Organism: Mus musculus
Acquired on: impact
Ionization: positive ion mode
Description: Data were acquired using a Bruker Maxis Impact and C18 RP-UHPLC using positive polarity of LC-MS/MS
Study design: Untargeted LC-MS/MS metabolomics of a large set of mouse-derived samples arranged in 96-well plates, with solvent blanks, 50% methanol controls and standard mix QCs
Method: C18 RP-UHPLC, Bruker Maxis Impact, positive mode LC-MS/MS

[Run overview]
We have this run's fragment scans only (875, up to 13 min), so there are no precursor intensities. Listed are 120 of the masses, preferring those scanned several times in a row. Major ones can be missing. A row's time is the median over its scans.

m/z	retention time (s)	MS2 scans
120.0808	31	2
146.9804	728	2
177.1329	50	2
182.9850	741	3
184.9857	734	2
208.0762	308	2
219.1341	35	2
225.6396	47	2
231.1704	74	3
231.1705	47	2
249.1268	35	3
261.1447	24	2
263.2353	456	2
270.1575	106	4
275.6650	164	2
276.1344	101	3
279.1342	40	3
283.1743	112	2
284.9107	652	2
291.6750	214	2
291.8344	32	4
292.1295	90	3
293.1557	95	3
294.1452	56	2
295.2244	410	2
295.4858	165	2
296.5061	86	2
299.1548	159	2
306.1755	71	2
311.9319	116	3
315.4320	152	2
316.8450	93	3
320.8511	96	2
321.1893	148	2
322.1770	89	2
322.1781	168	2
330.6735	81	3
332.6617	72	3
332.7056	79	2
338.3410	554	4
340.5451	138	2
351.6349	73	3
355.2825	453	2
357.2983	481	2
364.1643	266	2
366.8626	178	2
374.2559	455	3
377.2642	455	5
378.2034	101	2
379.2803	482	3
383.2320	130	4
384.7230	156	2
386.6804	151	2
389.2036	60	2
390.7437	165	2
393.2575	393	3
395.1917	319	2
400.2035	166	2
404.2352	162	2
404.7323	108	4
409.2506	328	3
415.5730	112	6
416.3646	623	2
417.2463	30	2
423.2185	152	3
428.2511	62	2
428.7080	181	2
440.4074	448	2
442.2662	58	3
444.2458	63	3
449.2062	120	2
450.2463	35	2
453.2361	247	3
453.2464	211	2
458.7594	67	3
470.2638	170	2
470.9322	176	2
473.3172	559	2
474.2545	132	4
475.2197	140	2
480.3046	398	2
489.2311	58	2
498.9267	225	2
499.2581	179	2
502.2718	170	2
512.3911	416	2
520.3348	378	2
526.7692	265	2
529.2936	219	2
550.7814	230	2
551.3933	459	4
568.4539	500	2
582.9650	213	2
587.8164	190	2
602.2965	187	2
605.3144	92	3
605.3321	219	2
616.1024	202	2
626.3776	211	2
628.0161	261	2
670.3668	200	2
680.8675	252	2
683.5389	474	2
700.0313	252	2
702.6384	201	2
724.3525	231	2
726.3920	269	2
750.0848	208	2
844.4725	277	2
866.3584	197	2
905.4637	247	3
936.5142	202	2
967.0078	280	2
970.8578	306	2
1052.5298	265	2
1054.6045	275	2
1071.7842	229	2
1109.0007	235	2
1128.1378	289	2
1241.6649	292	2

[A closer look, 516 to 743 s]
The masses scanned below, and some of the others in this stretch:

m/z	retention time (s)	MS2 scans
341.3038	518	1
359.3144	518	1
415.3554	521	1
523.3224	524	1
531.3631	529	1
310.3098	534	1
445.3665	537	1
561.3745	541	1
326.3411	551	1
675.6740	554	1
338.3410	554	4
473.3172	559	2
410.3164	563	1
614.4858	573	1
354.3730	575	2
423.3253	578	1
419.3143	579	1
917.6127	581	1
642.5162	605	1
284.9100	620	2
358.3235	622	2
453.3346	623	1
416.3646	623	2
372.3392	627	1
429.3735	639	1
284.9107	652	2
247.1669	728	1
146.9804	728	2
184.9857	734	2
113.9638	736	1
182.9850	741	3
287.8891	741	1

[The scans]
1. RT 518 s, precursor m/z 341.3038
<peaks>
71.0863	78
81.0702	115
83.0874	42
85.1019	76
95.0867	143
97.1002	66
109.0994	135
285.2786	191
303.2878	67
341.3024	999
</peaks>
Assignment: Likely the lipid MG 18:0 (C21H42O4, [M+H-H2O]+). Estimated probability 0.72.
Annotated peaks: 71.0863 C5H11+; 81.0702 C6H9+; 85.1019 C6H13+; 95.0867 C7H11+; 97.1002 C7H13+; 109.0994 C8H13+; 285.2786 C18H37O2+; 303.2878 C18H39O3+; 341.3024 C21H41O3+ (precursor)

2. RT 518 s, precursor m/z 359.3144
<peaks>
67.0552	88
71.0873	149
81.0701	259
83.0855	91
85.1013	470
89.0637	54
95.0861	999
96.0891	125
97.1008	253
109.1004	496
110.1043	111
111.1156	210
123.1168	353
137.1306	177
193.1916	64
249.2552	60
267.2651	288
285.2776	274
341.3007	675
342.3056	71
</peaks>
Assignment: Elutes with scan 1, and together they fit one molecule, C21H42O4, as [M+H-H2O]+ there and [M+H]+ here. Likely the lipid MG 18:0 (C21H42O4, [M+H]+). Estimated probability 0.78.
Annotated peaks: 67.0552 C5H7+; 81.0701 C6H9+; 83.0855 C6H11+; 85.1013 C6H13+; 95.0861 C7H11+; 97.1008 C7H13+; 109.1004 C8H13+; 111.1156 C8H15+; 123.1168 C9H15+; 137.1306 C10H17+; 249.2552 C18H33+; 267.2651 C18H35O+; 285.2776 C18H37O2+; 341.3007 C21H41O3+

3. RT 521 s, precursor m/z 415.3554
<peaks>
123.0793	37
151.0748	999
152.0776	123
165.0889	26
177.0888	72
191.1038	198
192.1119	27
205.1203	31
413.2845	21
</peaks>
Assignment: Ion C28H47O2+, likely [M+H]+ of C28H46O2; structure open. Estimated probability 0.70.
Candidates for C28H46O2 [M+H]+, with the chance of each: CC(C)=CCCC(C)CCCC(C)CCCC1(C)CCc2cc(O)c(C)c(C)c2O1 (0.15); CC(C)=CCCC(C)CCCC(C)CCCC1(C)CCc2c(C)c(O)cc(C)c2O1 (0.13); something else (0.72)
Annotated peaks: 151.0748 C9H11O2+; 177.0888 C11H13O2+; 191.1038 C12H15O2+

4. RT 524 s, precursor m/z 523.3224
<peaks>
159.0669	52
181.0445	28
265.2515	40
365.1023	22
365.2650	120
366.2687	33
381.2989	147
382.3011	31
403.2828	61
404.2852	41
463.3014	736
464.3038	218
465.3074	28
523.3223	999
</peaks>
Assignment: Tentatively 2,3-diacetyloxypropyl 12-acetyloxyoctadecanoate, CCCCCCC(CCCCCCCCCCC(=O)OCC(COC(C)=O)OC(C)=O)OC(C)=O or a related isomer (C27H48O8, [M+Na]+). Estimated probability 0.52.
Candidates for C27H48O8 [M+Na]+, with the chance of each: 2,3-diacetyloxypropyl 12-acetyloxyoctadecanoate, CCCCCCC(CCCCCCCCCCC(=O)OCC(COC(C)=O)OC(C)=O)OC(C)=O (0.37); 1,3-diacetyloxypropan-2-yl 12-acetyloxyoctadecanoate, CCCCCCC(CCCCCCCCCCC(=O)OC(COC(C)=O)COC(C)=O)OC(C)=O (0.07); CCCCCCCC(CCCCCCCCCC(=O)OCC(COC(C)=O)OC(C)=O)OC(C)=O (0.06); 2,3-diacetyloxypropyl 3-acetyloxyoctadecanoate, CCCCCCCCCCCCCCCC(CC(=O)OCC(COC(C)=O)OC(C)=O)OC(C)=O (0.03); something else (0.47)
Annotated peaks: 463.3014 C25H44NaO6+; 523.3223 C27H48NaO8+ (precursor)

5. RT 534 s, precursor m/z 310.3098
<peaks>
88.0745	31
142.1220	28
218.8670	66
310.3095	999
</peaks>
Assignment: Tentative composition C20H40NO+.

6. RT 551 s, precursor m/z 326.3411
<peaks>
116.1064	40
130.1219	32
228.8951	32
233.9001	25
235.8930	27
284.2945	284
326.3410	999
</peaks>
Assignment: Ion C21H44NO+, likely [M+H]+ of C21H43NO; structure open. Estimated probability 0.72.
Candidates for C21H43NO [M+H]+, with the chance of each: N-propyloctadecanamide, CCCCCCCCCCCCCCCCCC(=O)NCCC (0.38); something else (0.62)
Annotated peaks: 116.1064 C6H14NO+; 130.1219 C7H16NO+; 284.2945 C18H38NO+; 326.3410 C21H44NO+ (precursor)

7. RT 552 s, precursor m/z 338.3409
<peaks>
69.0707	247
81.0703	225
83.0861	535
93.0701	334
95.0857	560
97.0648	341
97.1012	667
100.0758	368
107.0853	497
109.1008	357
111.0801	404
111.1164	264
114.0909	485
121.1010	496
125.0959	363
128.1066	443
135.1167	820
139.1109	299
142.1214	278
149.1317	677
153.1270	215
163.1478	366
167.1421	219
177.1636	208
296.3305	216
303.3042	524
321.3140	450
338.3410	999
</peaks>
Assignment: Tentatively the lipid FA 22:1 amide (C22H43NO, [M+H]+). Estimated probability 0.50.
Annotated peaks: 69.0707 C5H9+; 81.0703 C6H9+; 83.0861 C6H11+; 93.0701 C7H9+; 95.0857 C7H11+; 97.0648 C6H9O+; 97.1012 C7H13+; 100.0758 C5H10NO+; 107.0853 C8H11+; 109.1008 C8H13+; 111.0801 C7H11O+; 111.1164 C8H15+; 114.0909 C6H12NO+; 121.1010 C9H13+; 125.0959 C8H13O+; 128.1066 C7H14NO+; 135.1167 C10H15+; 139.1109 C9H15O+; 142.1214 C8H16NO+; 149.1317 C11H17+; 153.1270 C10H17O+; 163.1478 C12H19+; 167.1421 C11H19O+; 177.1636 C13H21+; 296.3305 C20H42N+; 303.3042 C22H39+; 321.3140 C22H41O+; 338.3410 C22H44NO+ (precursor)

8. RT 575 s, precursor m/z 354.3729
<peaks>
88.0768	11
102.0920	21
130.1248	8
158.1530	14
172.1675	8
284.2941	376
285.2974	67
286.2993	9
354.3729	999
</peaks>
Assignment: Ion C23H48NO+, likely [M+H]+ of C23H47NO; structure open. Estimated probability 1.00.
Annotated peaks: 102.0920 C5H12NO+; 284.2941 C18H38NO+; 354.3729 C23H48NO+ (precursor)

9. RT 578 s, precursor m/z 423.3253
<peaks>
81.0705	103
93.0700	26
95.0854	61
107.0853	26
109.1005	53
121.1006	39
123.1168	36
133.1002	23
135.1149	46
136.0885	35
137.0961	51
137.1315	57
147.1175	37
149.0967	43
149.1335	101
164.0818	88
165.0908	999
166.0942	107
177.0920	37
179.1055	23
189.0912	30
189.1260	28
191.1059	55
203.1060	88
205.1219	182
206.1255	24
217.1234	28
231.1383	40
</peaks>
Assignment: Tentative composition C29H43O2+. Estimated probability 0.69.
Candidates, with the chance of each: Vatiquinone, CC(C)=CCCC(C)=CCCC(C)=CCCC(C)(O)CCC1=C(C)C(=O)C(C)=C(C)C1=O as [M+H-H2O]+ (0.07); CC(C=CC1C(C)CCCC1(C)C)=CC=CC1(C)CCc2c(C)c(O)c(C)c(C)c2O1 as [M+H]+ (0.06); CC(C)=CCCC(C)=CCCC(C)=CC=CC1(C)CCc2c(C)c(O)c(C)c(C)c2O1 as [M+H]+ (in silico) (0.04); something else (0.83)
Annotated peaks: 81.0705 C6H9+; 95.0854 C7H11+; 109.1005 C8H13+; 135.1149 C10H15+; 137.0961 C9H13O+; 137.1315 C10H17+; 149.0967 C10H13O+; 149.1335 C11H17+; 165.0908 C10H13O2+; 191.1059 C12H15O2+; 203.1060 C13H15O2+; 205.1219 C13H17O2+; 231.1383 C15H19O2+

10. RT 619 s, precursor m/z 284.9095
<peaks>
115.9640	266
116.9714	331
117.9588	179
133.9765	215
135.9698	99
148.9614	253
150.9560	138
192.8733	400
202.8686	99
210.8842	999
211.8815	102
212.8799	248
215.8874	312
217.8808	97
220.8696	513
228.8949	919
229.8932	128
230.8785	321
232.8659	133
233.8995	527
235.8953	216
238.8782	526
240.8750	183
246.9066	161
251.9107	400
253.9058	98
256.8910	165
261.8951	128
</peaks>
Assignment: Reads as inorganic or metal-containing ion. Estimated probability 0.80.

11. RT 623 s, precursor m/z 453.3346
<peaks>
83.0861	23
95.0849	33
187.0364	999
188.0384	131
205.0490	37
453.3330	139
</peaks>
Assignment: Tentative composition C28H46NaO3+. Estimated probability 0.58.
Candidates for C28H46O3 [M+Na]+, with the chance of each: Cc1c(O)cc2c(c1C=O)OC(C)(CCCC(C)CCCC(C)CCCC(C)C)CC2 (0.11); Cc1cc(O)c(C=O)c2c1OC(C)(CCCC(C)CCCC(C)CCCC(C)C)CC2 (0.10); CC(=O)c1c(O)ccc2c1OC(C)(CCCC(C)CCCC(C)CCCC(C)C)CC2 (0.06); CC(=O)c1cc2c(cc1O)OC(C)(CCCC(C)CCCC(C)CCCC(C)C)CC2 (0.04); something else (0.69)

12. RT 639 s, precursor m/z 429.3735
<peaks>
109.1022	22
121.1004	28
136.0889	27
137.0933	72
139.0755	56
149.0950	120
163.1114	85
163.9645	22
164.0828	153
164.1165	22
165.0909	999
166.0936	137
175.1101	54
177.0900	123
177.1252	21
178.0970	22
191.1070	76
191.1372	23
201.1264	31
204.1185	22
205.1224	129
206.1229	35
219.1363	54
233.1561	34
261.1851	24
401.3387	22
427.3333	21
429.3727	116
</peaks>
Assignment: Ion C29H49O2+, likely [M+H]+ of C29H48O2; structure open. Estimated probability 0.73.
Annotated peaks: 139.0755 C8H11O2+; 149.0950 C10H13O+; 163.1114 C11H15O+; 165.0909 C10H13O2+; 175.1101 C12H15O+; 177.0900 C11H13O2+; 191.1070 C12H15O2+; 205.1224 C13H17O2+; 219.1363 C14H19O2+; 429.3727 C29H49O2+ (precursor)

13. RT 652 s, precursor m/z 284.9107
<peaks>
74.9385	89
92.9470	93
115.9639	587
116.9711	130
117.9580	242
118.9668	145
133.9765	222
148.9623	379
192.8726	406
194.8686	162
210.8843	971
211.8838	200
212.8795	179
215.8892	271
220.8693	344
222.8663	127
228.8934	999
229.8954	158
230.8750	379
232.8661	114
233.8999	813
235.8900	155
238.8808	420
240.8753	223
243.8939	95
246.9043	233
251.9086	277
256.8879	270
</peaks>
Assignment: Reads as inorganic or metal-containing ion. Estimated probability 0.80.

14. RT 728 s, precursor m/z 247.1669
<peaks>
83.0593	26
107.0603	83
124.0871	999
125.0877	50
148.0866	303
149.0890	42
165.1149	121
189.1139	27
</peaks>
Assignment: Tentative composition C12H19N6+. Estimated probability 0.74.
Annotated peaks: 107.0603 C6H7N2+; 124.0871 C6H10N3+; 148.0866 C8H10N3+; 165.1149 C8H13N4+

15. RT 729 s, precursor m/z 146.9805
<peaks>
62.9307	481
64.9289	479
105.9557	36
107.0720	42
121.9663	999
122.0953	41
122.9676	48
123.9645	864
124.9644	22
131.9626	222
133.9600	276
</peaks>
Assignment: Reads as inorganic or metal-containing ion. Estimated probability 0.80.

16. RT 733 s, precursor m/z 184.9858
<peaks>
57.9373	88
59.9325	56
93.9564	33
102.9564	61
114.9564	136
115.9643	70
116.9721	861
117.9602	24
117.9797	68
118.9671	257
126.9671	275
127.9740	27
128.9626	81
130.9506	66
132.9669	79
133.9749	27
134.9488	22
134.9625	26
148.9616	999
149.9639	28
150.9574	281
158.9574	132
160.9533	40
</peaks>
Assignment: Reads as inorganic or metal-containing ion. Estimated probability 0.80.

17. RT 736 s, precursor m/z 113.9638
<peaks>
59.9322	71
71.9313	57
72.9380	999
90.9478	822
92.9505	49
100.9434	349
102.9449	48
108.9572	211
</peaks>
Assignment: Reads as inorganic or metal-containing ion. Estimated probability 0.80.

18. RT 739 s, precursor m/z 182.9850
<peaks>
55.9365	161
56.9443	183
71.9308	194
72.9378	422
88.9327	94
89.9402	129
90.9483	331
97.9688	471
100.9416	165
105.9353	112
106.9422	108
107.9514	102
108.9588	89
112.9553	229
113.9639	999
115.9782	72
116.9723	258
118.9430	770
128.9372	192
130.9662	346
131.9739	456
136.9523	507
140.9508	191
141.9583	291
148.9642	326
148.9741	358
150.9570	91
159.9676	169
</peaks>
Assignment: Reads as inorganic or metal-containing ion. Estimated probability 0.80.

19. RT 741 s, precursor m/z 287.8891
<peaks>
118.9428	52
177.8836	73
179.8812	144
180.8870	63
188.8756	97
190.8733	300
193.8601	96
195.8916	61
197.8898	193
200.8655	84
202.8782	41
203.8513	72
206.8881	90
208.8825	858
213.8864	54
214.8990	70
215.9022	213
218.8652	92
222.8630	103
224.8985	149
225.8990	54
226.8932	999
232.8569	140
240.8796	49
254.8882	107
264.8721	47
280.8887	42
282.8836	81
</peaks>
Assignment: Reads as inorganic or metal-containing ion. Estimated probability 0.80.

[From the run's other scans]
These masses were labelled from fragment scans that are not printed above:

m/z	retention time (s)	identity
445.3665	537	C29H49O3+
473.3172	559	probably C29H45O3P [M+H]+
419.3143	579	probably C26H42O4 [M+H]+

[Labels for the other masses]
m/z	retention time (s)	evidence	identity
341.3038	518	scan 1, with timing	probably [M+H-H2O]+ of the molecule that gives 359.3144 (likely MG 18:0)
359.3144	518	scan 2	likely MG 18:0, C21H42O4 [M+H]+
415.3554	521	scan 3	probably C28H46O2 [M+H]+
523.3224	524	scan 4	tentatively 2,3-diacetyloxypropyl 12-acetyloxyoctadecanoate or an isomer, C27H48O8 [M+Na]+
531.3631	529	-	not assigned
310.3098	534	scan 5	tentatively C20H40NO+
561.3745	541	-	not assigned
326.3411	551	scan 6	probably C21H43NO [M+H]+
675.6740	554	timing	probably [2M+H]+ of the molecule that gives 338.3410 (tentatively FA 22:1 amide), usually a lab contaminant
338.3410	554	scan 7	tentatively FA 22:1 amide, C22H43NO [M+H]+, usually a lab contaminant
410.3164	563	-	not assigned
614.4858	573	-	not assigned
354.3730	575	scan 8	probably C23H47NO [M+H]+
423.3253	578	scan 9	tentatively C29H43O2+
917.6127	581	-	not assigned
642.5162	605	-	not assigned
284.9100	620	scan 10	probably an inorganic or metal-containing ion
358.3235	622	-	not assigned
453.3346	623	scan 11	tentatively C28H46NaO3+
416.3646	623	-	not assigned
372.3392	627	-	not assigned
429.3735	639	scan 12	probably C29H48O2 [M+H]+
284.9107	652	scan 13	probably an inorganic or metal-containing ion
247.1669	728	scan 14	tentatively C12H19N6+
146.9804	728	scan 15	probably an inorganic or metal-containing ion
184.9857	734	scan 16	probably an inorganic or metal-containing ion
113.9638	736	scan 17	probably an inorganic or metal-containing ion
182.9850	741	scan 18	probably an inorganic or metal-containing ion
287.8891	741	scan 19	probably an inorganic or metal-containing ion

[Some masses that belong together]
- At 518 s, 2 masses probably come from one molecule, likely MG 18:0 (C21H42O4): 359.3144 [M+H]+ and 341.3038 [M+H-H2O]+.
- At 554 s, 2 masses probably come from one molecule, tentatively FA 22:1 amide (C22H43NO), usually a lab contaminant: 338.3410 [M+H]+ and 675.6740 [2M+H]+.